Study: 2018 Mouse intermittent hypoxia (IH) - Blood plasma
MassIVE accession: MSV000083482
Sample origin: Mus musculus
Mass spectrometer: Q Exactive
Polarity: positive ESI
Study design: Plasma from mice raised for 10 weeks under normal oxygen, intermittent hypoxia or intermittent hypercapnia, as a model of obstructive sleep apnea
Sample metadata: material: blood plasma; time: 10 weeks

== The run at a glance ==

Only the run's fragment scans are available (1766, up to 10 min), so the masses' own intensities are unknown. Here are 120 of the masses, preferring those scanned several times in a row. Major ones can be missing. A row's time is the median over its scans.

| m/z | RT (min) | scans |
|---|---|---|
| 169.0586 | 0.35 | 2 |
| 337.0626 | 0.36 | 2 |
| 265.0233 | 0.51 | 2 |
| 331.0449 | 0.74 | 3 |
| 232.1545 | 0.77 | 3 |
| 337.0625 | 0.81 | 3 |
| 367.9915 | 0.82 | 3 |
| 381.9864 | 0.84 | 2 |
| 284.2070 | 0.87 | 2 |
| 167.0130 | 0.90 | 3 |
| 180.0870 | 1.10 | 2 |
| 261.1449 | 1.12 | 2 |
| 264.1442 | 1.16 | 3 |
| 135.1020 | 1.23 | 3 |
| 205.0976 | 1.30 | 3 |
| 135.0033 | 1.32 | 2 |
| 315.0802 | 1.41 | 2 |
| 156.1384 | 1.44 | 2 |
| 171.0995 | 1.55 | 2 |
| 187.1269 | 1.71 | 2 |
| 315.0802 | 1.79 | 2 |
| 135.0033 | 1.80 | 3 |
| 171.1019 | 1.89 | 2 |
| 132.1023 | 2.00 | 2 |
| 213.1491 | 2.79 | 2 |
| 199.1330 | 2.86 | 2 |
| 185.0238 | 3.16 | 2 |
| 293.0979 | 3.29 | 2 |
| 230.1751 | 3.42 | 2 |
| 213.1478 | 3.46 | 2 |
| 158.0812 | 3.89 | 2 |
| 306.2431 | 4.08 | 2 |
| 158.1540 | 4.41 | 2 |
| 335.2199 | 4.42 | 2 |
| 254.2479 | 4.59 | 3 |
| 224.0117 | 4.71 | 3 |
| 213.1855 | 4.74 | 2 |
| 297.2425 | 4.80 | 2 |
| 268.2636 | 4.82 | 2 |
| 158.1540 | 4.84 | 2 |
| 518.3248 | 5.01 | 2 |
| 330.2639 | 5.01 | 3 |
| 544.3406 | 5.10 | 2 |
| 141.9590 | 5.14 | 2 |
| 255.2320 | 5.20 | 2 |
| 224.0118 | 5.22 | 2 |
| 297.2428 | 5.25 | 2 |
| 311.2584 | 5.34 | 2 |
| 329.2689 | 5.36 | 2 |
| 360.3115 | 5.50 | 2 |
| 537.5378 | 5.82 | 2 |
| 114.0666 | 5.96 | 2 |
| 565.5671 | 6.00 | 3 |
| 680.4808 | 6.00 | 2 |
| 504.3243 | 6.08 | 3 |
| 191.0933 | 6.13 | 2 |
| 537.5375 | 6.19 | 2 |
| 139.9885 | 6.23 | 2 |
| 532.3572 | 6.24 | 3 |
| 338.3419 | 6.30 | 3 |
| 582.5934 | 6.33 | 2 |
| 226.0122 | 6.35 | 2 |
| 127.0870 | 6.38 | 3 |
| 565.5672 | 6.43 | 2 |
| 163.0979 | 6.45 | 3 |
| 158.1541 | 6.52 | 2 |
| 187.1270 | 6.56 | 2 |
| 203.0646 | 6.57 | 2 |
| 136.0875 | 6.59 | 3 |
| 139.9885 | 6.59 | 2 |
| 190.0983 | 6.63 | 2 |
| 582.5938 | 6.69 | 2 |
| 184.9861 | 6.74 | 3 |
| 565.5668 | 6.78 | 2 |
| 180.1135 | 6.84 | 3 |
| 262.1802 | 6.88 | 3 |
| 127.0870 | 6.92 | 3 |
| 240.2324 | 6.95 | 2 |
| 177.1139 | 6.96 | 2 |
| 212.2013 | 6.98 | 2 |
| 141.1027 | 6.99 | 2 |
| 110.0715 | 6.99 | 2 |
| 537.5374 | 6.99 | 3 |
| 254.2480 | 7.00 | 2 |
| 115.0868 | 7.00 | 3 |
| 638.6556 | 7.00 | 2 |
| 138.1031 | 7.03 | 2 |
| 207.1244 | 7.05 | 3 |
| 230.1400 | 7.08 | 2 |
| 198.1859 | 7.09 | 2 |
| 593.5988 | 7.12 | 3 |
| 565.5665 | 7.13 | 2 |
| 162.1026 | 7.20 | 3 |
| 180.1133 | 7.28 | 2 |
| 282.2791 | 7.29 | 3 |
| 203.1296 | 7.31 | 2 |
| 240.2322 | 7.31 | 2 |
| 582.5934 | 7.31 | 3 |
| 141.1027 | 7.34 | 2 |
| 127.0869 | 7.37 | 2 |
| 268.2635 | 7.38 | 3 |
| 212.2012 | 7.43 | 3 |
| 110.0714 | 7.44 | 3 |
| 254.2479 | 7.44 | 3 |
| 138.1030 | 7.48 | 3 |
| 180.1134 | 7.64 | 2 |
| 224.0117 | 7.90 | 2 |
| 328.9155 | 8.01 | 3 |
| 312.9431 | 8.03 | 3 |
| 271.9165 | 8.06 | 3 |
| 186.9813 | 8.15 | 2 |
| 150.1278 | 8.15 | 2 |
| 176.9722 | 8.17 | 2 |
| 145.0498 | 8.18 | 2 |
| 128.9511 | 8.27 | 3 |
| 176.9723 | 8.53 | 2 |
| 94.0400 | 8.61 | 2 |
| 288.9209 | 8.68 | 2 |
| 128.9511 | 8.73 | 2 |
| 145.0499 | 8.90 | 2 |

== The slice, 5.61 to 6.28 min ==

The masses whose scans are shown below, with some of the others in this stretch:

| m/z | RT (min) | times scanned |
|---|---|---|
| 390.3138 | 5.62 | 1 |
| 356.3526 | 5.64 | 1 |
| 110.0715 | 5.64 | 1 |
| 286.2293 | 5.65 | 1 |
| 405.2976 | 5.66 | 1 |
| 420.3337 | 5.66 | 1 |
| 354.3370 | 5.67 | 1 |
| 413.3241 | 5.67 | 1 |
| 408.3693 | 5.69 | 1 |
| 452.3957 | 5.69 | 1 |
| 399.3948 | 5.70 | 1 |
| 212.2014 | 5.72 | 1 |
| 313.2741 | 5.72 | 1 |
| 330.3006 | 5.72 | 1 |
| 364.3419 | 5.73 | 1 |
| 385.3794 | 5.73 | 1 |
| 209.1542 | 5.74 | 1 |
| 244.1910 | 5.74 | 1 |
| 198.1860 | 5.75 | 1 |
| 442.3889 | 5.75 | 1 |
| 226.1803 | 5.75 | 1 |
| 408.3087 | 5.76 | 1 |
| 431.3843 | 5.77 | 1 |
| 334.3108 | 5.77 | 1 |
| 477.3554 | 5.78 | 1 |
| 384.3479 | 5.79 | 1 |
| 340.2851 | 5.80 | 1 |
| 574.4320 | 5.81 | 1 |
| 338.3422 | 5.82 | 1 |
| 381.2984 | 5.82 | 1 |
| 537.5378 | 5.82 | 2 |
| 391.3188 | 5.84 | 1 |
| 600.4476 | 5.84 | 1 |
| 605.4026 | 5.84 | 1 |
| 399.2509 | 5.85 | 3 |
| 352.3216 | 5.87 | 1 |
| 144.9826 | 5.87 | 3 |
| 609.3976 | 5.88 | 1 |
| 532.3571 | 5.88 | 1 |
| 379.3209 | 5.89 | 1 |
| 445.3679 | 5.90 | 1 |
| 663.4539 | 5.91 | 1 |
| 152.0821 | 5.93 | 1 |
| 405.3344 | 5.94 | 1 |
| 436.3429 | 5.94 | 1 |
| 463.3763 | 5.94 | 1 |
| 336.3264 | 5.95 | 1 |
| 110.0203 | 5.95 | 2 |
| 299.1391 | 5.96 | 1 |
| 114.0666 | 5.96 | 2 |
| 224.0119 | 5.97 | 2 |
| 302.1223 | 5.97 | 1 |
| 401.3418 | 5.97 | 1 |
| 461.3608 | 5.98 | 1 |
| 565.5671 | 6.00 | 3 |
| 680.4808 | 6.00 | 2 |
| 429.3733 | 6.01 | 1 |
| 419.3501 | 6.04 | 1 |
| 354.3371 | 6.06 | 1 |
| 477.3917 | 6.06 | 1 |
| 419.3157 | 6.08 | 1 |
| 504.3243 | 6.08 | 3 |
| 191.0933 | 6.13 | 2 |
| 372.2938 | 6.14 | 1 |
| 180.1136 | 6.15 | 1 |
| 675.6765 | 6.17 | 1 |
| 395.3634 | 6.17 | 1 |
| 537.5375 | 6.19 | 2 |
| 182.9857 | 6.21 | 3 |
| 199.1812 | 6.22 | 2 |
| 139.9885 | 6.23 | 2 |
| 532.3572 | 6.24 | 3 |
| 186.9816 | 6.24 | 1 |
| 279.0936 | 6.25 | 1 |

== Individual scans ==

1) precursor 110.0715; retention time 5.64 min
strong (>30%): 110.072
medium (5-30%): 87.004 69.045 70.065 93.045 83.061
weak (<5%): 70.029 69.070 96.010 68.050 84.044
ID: The ion is C5H8N3+.
Annotated peaks: 110.072 = precursor; 93.045 = C5H5N2+; 83.061 = C4H7N2+; 70.065 = C4H8N+; 69.045 = C3H5N2+; 68.050 = C4H6N+

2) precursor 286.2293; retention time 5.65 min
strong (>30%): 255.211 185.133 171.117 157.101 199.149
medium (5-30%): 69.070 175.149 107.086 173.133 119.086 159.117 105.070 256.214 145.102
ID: Small ions: 173.133 C13H17+, 171.117 C13H15+, 159.117 C12H15+, 157.101 C12H13+, 145.102 C11H13+, 119.086 C9H11+, 107.086 C8H11+, 105.070 C8H9+, 69.070 C5H9+. No formula scored well. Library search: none.

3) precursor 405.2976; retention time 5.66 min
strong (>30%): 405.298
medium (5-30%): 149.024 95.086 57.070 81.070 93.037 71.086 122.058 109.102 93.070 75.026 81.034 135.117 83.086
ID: Small ions: 135.117 C10H15+, 109.102 C8H13+, 95.086 C7H11+, 93.070 C7H9+, 83.086 C6H11+, 81.070 C6H9+, 81.034 C5H5O+, 71.086 C5H11+, 57.070 C4H9+. Ranked ion formulas (unconfirmed): C23H42NaO4+ 0.10. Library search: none.

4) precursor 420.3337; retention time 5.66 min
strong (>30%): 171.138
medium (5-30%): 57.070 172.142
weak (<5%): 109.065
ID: [M+NH4]+ of C22H42O6, probably Triethylene glycol bis(2-ethylhexanoate), CCCCC(CC)C(=O)OCCOCCOCCOC(=O)C(CC)CCCC.
Chance of each structure for C22H42O6 [M+NH4]+: Triethylene glycol bis(2-ethylhexanoate), CCCCC(CC)C(=O)OCCOCCOCCOC(=O)C(CC)CCCC, p=0.86; not listed, p=0.14
Annotated peaks: 171.138 = C10H19O2+; 57.070 = C4H9+

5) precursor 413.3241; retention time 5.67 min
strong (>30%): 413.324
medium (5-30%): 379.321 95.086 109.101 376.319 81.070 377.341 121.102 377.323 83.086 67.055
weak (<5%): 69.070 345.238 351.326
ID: The ion is C22H46NaO5+. This ion alone may not settle the call.
Annotated peaks: 413.324 = precursor; 121.102 = C9H13+; 109.101 = C8H13+; 95.086 = C7H11+; 83.086 = C6H11+; 81.070 = C6H9+; 69.070 = C5H9+; 67.055 = C5H7+

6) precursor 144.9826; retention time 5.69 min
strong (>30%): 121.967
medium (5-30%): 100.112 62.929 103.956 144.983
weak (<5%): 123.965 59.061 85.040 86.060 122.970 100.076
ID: Reads as inorganic or metal-containing ion.

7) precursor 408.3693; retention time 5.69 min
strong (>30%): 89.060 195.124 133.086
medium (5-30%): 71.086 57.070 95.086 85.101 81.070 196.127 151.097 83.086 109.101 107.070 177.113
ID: Tentatively 2-[2-[2-(2-tetradecoxyethoxy)ethoxy]ethoxy]ethanol, CCCCCCCCCCCCCCOCCOCCOCCOCCO or a related isomer (C22H46O5, [M+NH4]+). Likely class: Organooxygen compounds.
Annotated peaks: 195.124 = C8H19O5+; 151.097 = C6H15O4+; 109.101 = C8H13+; 107.070 = C4H11O3+; 95.086 = C7H11+; 85.101 = C6H13+; 83.086 = C6H11+; 81.070 = C6H9+; 71.086 = C5H11+; 57.070 = C4H9+

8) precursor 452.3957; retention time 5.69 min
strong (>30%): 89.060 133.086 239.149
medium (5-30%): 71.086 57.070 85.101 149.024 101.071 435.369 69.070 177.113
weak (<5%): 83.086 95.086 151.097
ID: Tentatively CCCCCCCCCCCCCCOCCOCCOCCOCCOCCO or a related isomer (C24H50O6, [M+NH4]+).
Annotated peaks: 435.369 = C24H51O6+; 239.149 = C10H23O6+; 95.086 = C7H11+; 85.101 = C6H13+; 83.086 = C6H11+; 71.086 = C5H11+; 69.070 = C5H9+; 57.070 = C4H9+

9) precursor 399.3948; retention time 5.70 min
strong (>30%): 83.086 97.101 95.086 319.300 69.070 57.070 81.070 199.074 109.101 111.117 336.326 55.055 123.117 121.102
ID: Small ions: 123.117 C9H15+, 121.102 C9H13+, 111.117 C8H15+, 109.101 C8H13+, 97.101 C7H13+, 95.086 C7H11+, 83.086 C6H11+, 81.070 C6H9+, 69.070 C5H9+, 57.070 C4H9+, 55.055 C4H7+. Ranked ion formulas (unconfirmed): C24H51N2O2+ 0.44. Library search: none.

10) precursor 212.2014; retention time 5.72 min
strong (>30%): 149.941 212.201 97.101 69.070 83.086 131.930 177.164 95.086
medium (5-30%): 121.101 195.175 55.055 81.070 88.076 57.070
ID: Tentative composition C13H26NO+.
Chance of each structure for C13H25NO [M+H]+: N-undec-10-enylacetamide, C=CCCCCCCCCCNC(C)=O, p=0.20; not listed, p=0.80
Annotated peaks: 212.201 = precursor; 195.175 = C13H23O+; 177.164 = C13H21+; 97.101 = C7H13+; 95.086 = C7H11+; 88.076 = C4H10NO+; 83.086 = C6H11+; 81.070 = C6H9+; 69.070 = C5H9+; 57.070 = C4H9+; 55.055 = C4H7+

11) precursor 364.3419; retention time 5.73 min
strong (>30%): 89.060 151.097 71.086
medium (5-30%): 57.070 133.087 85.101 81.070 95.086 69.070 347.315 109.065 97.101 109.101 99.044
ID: Tentatively 2-[2-(2-tetradecoxyethoxy)ethoxy]ethanol, CCCCCCCCCCCCCCOCCOCCOCCO or a related isomer (C20H42O4, [M+NH4]+). Likely class: Organooxygen compounds.
Annotated peaks: 151.097 = C6H15O4+; 109.101 = C8H13+; 109.065 = C7H9O+; 99.044 = C5H7O2+; 97.101 = C7H13+; 95.086 = C7H11+; 85.101 = C6H13+; 81.070 = C6H9+; 71.086 = C5H11+; 69.070 = C5H9+; 57.070 = C4H9+

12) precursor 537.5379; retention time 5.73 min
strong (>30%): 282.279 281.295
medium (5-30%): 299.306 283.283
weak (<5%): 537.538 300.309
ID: Tentatively N-[2-(hexadecanoylamino)ethyl]hexadecanamide, CCCCCCCCCCCCCCCC(=O)NCCNC(=O)CCCCCCCCCCCCCCC or a related isomer (C34H68N2O2, [M+H]+).
Annotated peaks: 537.538 = precursor; 299.306 = C18H39N2O+; 282.279 = C18H36NO+; 281.295 = C18H37N2+

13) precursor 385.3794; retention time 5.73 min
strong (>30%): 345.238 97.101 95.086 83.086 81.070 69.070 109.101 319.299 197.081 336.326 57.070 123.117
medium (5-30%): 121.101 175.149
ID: Small ions: 123.117 C9H15+, 121.101 C9H13+, 109.101 C8H13+, 97.101 C7H13+, 95.086 C7H11+, 83.086 C6H11+, 81.070 C6H9+, 69.070 C5H9+, 57.070 C4H9+. No formula scored well. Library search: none.

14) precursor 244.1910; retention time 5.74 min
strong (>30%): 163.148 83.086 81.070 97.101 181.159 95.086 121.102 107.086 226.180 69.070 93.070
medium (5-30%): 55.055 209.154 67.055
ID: C13H26NO3+; most likely C13H25NO3 as [M+H]+. No structure assigned. Likely class: Fatty Acyls.
Chance of each structure for C13H25NO3 [M+H]+: 13-amino-13-oxotridecanoic acid, NC(=O)CCCCCCCCCCCC(=O)O (in silico), p=0.13; not listed, p=0.87
Annotated peaks: 226.180 = C13H24NO2+; 209.154 = C13H21O2+; 181.159 = C12H21O+; 163.148 = C12H19+; 121.102 = C9H13+; 107.086 = C8H11+; 97.101 = C7H13+; 95.086 = C7H11+; 93.070 = C7H9+; 83.086 = C6H11+; 81.070 = C6H9+; 69.070 = C5H9+; 67.055 = C5H7+; 55.055 = C4H7+

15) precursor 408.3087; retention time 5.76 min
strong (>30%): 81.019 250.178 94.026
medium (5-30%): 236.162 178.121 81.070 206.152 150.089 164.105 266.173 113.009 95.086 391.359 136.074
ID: Small ions: 95.086 C7H11+, 81.070 C6H9+. No formula scored well. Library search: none.

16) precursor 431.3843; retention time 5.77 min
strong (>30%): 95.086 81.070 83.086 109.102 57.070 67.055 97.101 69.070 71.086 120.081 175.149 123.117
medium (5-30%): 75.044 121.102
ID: Ranked ion formulas (unconfirmed): C24H51N2O4+ 0.60. Under C24H51N2O4+: peaks explained: 175.149 C13H19+, 123.117 C9H15+, 121.102 C9H13+, 120.081 C8H10N+, 109.102 C8H13+, 97.101 C7H13+, 95.086 C7H11+, 83.086 C6H11+, 81.070 C6H9+, 75.044 C3H7O2+, 71.086 C5H11+, 69.070 C5H9+, 67.055 C5H7+, 57.070 C4H9+. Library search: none.

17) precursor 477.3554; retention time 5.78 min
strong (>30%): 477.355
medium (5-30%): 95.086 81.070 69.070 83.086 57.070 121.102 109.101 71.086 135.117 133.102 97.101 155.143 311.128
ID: Small ions: 155.143 C10H19O+, 135.117 C10H15+, 133.102 C10H13+, 121.102 C9H13+, 109.101 C8H13+, 97.101 C7H13+, 95.086 C7H11+, 83.086 C6H11+, 81.070 C6H9+, 71.086 C5H11+, 69.070 C5H9+, 57.070 C4H9+. Ranked ion formulas (unconfirmed): C27H50NaO5+ 0.10. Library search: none.

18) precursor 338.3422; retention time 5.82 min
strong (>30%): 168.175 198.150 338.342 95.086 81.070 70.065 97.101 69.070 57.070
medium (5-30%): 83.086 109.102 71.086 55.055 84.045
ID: The ion is C22H44NO+.
Annotated peaks: 338.342 = precursor; 168.175 = C11H22N+; 109.102 = C8H13+; 97.101 = C7H13+; 95.086 = C7H11+; 84.045 = C4H6NO+; 83.086 = C6H11+; 81.070 = C6H9+; 71.086 = C5H11+; 70.065 = C4H8N+; 69.070 = C5H9+; 57.070 = C4H9+; 55.055 = C4H7+

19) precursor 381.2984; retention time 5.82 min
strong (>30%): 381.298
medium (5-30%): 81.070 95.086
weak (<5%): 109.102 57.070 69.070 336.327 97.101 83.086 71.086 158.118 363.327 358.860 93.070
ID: Tentatively the lipid MG 18:0 (C21H42O4, [M+Na]+). This ion alone may not settle the call.
Annotated peaks: 381.298 = precursor; 109.102 = C8H13+; 97.101 = C7H13+; 95.086 = C7H11+; 93.070 = C7H9+; 83.086 = C6H11+; 81.070 = C6H9+; 71.086 = C5H11+; 69.070 = C5H9+; 57.070 = C4H9+

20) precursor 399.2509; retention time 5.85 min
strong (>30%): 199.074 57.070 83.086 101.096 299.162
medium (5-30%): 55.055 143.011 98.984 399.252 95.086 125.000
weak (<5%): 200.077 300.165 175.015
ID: Best structure, with high confidence: Tri(butoxyethyl)phosphate, CCCCOCCOP(=O)(OCCOCCCC)OCCOCCCC (C18H39O7P, [M+H]+). Likely class: Organic phosphoric acids and derivatives.
Chance of each structure for C18H39O7P [M+H]+: Tri(butoxyethyl)phosphate, CCCCOCCOP(=O)(OCCOCCCC)OCCOCCCC, p=0.97; not listed, p=0.03
Annotated peaks: 399.252 = precursor; 299.162 = C12H28O6P+; 199.074 = C6H16O5P+; 175.015 = C6H8O4P+; 143.011 = C2H8O5P+; 125.000 = C2H6O4P+; 101.096 = C6H13O+; 98.984 = H4O4P+; 95.086 = C7H11+; 83.086 = C6H11+; 57.070 = C4H9+; 55.055 = C4H7+

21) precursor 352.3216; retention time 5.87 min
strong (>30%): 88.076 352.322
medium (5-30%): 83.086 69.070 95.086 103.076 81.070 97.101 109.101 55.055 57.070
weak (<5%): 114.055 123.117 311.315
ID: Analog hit: FA 18:1 amide of alanine | [M+H]+ | delta -1.9793 | +CH2 -O. 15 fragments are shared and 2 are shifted. Likely C22H41NO2, observed as [M+H]+. The formula is firmer than the structure.
Annotated peaks: 352.322 = precursor; 123.117 = C9H15+; 109.101 = C8H13+; 103.076 = C5H11O2+; 97.101 = C7H13+; 95.086 = C7H11+; 88.076 = C4H10NO+; 83.086 = C6H11+; 81.070 = C6H9+; 69.070 = C5H9+; 57.070 = C4H9+; 55.055 = C4H7+

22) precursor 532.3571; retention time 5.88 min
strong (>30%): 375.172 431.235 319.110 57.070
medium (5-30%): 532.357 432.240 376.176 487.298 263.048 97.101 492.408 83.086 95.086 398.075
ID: Small ions: 97.101 C7H13+, 95.086 C7H11+, 83.086 C6H11+, 57.070 C4H9+. No formula scored well. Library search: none.

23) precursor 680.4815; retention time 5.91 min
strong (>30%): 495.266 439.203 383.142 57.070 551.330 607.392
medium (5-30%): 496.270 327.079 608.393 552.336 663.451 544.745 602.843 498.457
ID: [M+NH4]+ of C42H63O4P: Tris(2,4-di-tert-butylphenyl)phosphate, CC(C)(C)c1ccc(OP(=O)(Oc2ccc(C(C)(C)C)cc2C(C)(C)C)Oc2ccc(C(C)(C)C)cc2C(C)(C)C)c(C(C)(C)C)c1, or an isomer much like it. Likely class: Organic phosphoric acids and derivatives.
Chance of each structure for C42H63O4P [M+NH4]+: Tris(2,4-di-tert-butylphenyl)phosphate, CC(C)(C)c1ccc(OP(=O)(Oc2ccc(C(C)(C)C)cc2C(C)(C)C)Oc2ccc(C(C)(C)C)cc2C(C)(C)C)c(C(C)(C)C)c1, p=0.48; not listed, p=0.52
Annotated peaks: 607.392 = C38H56O4P+; 551.330 = C34H48O4P+; 495.266 = C30H40O4P+; 439.203 = C26H32O4P+; 383.142 = C22H24O4P+; 327.079 = C18H16O4P+; 57.070 = C4H9+

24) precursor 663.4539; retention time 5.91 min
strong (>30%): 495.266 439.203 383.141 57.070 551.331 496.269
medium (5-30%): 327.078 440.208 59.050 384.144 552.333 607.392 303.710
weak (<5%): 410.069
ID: Tentatively Tris(2,4-di-tert-butylphenyl)phosphate, CC(C)(C)c1ccc(OP(=O)(Oc2ccc(C(C)(C)C)cc2C(C)(C)C)Oc2ccc(C(C)(C)C)cc2C(C)(C)C)c(C(C)(C)C)c1 (C42H63O4P, [M+H]+). Likely class: Organic phosphoric acids and derivatives.
Chance of each structure for C42H63O4P [M+H]+: Tris(2,4-di-tert-butylphenyl)phosphate, CC(C)(C)c1ccc(OP(=O)(Oc2ccc(C(C)(C)C)cc2C(C)(C)C)Oc2ccc(C(C)(C)C)cc2C(C)(C)C)c(C(C)(C)C)c1, p=0.53; not listed, p=0.47
Annotated peaks: 607.392 = C38H56O4P+; 551.331 = C34H48O4P+; 495.266 = C30H40O4P+; 439.203 = C26H32O4P+; 383.141 = C22H24O4P+; 327.078 = C18H16O4P+; 59.050 = C3H7O+; 57.070 = C4H9+

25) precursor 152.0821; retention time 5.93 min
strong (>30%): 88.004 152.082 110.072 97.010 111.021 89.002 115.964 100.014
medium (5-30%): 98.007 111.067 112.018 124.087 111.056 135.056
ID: Tentative composition C7H10N3O+.

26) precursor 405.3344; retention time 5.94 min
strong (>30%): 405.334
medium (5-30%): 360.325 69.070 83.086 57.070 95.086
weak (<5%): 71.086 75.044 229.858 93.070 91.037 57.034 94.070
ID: Small ions: 95.086 C7H11+, 93.070 C7H9+, 83.086 C6H11+, 75.044 C3H7O2+, 71.086 C5H11+, 69.070 C5H9+, 57.070 C4H9+, 57.034 C3H5O+. No formula scored well. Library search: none.

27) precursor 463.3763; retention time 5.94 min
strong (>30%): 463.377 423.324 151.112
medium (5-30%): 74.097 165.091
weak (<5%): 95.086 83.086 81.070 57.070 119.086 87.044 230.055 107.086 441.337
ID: Small ions: 151.112 C10H15O+, 119.086 C9H11+, 107.086 C8H11+, 95.086 C7H11+, 87.044 C4H7O2+, 83.086 C6H11+, 81.070 C6H9+, 74.097 C4H12N+, 57.070 C4H9+. No formula scored well. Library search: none.

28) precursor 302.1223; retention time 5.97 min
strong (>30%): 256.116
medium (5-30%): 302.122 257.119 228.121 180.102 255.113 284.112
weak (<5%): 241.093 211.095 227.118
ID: Precursor loses CH2O2 to 256.116, C2H2O3 to 228.121. Ranked ion formulas (unconfirmed): C11H21NNaO7+ 0.37; C17H20NO2S+ 0.12. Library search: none.

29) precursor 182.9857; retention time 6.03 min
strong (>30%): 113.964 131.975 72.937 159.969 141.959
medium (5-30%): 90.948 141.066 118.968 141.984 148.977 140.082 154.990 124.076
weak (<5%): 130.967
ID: Reads as inorganic or metal-containing ion.

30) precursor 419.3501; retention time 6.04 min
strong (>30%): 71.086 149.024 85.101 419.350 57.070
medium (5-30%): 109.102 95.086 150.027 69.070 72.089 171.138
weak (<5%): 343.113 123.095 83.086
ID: Small ions: 109.102 C8H13+, 95.086 C7H11+, 85.101 C6H13+, 71.086 C5H11+, 69.070 C5H9+, 57.070 C4H9+. Ranked ion formulas (unconfirmed): C25H48NaO3+ 0.13. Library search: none.

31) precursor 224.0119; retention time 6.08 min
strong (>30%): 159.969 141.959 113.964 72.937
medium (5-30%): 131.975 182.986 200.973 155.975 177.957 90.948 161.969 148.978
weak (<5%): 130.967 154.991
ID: Reads as inorganic or metal-containing ion.

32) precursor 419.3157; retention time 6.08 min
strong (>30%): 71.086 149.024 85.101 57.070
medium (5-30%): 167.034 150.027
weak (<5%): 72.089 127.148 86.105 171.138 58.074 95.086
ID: Ranked ion formulas (unconfirmed): C26H43O4+ 0.88. Under C26H43O4+: fragments: 167.034 C8H7O4+, 149.024 C8H5O3+, 127.148 C9H19+, 85.101 C6H13+, 71.086 C5H11+, 57.070 C4H9+. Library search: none. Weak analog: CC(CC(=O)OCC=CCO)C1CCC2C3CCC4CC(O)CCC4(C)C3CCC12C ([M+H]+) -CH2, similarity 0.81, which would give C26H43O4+.

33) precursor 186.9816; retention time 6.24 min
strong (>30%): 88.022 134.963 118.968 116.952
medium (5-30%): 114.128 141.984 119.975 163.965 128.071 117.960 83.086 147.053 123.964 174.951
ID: Reads as inorganic or metal-containing ion.

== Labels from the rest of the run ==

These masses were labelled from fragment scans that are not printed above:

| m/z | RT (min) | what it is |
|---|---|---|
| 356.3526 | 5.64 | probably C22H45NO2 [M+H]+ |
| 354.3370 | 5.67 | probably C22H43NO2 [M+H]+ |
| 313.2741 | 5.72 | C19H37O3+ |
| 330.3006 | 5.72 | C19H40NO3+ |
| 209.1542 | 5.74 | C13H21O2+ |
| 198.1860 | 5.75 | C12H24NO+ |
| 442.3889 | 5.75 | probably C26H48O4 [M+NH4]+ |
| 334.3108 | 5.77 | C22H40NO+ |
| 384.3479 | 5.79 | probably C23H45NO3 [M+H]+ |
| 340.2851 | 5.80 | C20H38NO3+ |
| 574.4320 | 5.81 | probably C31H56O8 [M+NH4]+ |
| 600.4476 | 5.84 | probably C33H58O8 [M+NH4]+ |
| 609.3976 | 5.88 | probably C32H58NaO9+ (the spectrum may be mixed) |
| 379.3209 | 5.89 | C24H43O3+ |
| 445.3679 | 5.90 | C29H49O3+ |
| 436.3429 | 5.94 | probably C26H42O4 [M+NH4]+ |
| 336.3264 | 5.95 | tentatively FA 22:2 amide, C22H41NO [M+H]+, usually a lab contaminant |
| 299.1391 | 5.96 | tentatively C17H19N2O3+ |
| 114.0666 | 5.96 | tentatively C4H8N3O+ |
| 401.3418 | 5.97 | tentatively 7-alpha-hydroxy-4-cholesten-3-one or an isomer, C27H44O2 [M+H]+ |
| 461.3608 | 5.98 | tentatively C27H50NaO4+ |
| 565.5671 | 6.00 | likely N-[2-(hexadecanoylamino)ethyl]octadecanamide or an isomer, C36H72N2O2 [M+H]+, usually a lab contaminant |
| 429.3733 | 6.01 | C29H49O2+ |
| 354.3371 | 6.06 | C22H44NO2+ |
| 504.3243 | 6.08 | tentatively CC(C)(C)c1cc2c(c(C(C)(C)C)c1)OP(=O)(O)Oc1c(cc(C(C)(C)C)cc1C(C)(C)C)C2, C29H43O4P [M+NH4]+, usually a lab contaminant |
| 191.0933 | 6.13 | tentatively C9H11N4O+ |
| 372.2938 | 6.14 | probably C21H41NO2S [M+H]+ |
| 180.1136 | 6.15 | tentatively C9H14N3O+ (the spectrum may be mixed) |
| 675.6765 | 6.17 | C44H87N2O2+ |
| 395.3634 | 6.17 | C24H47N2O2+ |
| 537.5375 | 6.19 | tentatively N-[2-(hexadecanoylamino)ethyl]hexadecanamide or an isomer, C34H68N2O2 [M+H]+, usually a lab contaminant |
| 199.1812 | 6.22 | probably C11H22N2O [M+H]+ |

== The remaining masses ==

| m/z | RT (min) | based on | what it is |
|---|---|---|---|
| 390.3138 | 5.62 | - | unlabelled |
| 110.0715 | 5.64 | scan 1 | C5H8N3+ |
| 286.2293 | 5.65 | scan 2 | unlabelled |
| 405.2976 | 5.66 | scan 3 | unlabelled |
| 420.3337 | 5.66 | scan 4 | likely Triethylene glycol bis(2-ethylhexanoate), C22H42O6 [M+NH4]+, usually a lab contaminant |
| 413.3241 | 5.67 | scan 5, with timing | probably [M+Na]+ of the molecule that gives 408.3693 (C22H46O5), usually a lab contaminant |
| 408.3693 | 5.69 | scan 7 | tentatively 2-[2-[2-(2-tetradecoxyethoxy)ethoxy]ethoxy]ethanol or an isomer, C22H46O5 [M+NH4]+, usually a lab contaminant |
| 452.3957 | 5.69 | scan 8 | tentatively CCCCCCCCCCCCCCOCCOCCOCCOCCOCCO or an isomer, C24H50O6 [M+NH4]+, usually a lab contaminant |
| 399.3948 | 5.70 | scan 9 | unlabelled |
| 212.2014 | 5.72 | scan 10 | tentatively C13H26NO+ |
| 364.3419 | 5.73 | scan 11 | tentatively 2-[2-(2-tetradecoxyethoxy)ethoxy]ethanol or an isomer, C20H42O4 [M+NH4]+, usually a lab contaminant |
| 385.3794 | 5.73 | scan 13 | unlabelled |
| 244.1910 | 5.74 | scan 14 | probably C13H25NO3 [M+H]+ |
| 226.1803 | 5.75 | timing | probably [M+H-H2O]+ of the molecule that gives 244.1910 (C13H25NO3) |
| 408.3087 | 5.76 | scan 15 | unlabelled |
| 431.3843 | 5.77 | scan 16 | unlabelled |
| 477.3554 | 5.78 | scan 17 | unlabelled |
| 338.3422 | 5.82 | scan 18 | C22H44NO+ |
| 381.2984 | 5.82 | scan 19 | tentatively MG 18:0, C21H42O4 [M+Na]+ |
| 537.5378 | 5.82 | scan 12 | tentatively N-[2-(hexadecanoylamino)ethyl]hexadecanamide or an isomer, C34H68N2O2 [M+H]+, usually a lab contaminant |
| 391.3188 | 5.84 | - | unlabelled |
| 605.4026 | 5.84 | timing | probably [M+Na]+ of the molecule that gives 600.4476 (C33H58O8) |
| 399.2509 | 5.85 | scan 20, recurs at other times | Tri(butoxyethyl)phosphate, C18H39O7P [M+H]+, usually a lab contaminant (perhaps background, or a peak's tail) |
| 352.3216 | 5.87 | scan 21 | probably C22H41NO2 [M+H]+ |
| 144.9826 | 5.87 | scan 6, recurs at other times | probably an inorganic or metal-containing ion (perhaps background, or a peak's tail) |
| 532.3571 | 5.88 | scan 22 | unlabelled |
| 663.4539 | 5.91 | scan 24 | tentatively Tris(2,4-di-tert-butylphenyl)phosphate, C42H63O4P [M+H]+, usually a lab contaminant |
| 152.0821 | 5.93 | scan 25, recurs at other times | tentatively C7H10N3O+ (perhaps background, or a peak's tail) |
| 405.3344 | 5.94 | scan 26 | unlabelled |
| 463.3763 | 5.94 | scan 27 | unlabelled |
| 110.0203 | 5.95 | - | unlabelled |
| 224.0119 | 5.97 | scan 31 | probably an inorganic or metal-containing ion |
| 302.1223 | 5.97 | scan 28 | unlabelled |
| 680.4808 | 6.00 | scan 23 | Tris(2,4-di-tert-butylphenyl)phosphate or an isomer, C42H63O4P [M+NH4]+, usually a lab contaminant |
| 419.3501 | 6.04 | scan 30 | unlabelled |
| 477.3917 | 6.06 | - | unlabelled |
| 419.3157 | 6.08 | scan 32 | unlabelled |
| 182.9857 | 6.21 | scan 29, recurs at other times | probably an inorganic or metal-containing ion (perhaps background, or a peak's tail) |
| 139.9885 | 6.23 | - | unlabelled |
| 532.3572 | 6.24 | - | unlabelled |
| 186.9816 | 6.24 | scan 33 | probably an inorganic or metal-containing ion |
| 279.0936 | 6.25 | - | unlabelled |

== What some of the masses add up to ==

- At 5.69 min, 2 masses probably come from one molecule, tentatively 2-[2-[2-(2-tetradecoxyethoxy)ethoxy]ethoxy]ethanol or an isomer (C22H46O5), usually a lab contaminant: 408.3693 [M+NH4]+ and 413.3241 [M+Na]+.
- At 5.74 min, 2 masses probably come from one molecule, C13H25NO3: 244.1910 [M+H]+ and 226.1803 [M+H-H2O]+.
- At 5.84 min, 2 masses probably come from one molecule, C33H58O8: 600.4476 [M+NH4]+ and 605.4026 [M+Na]+.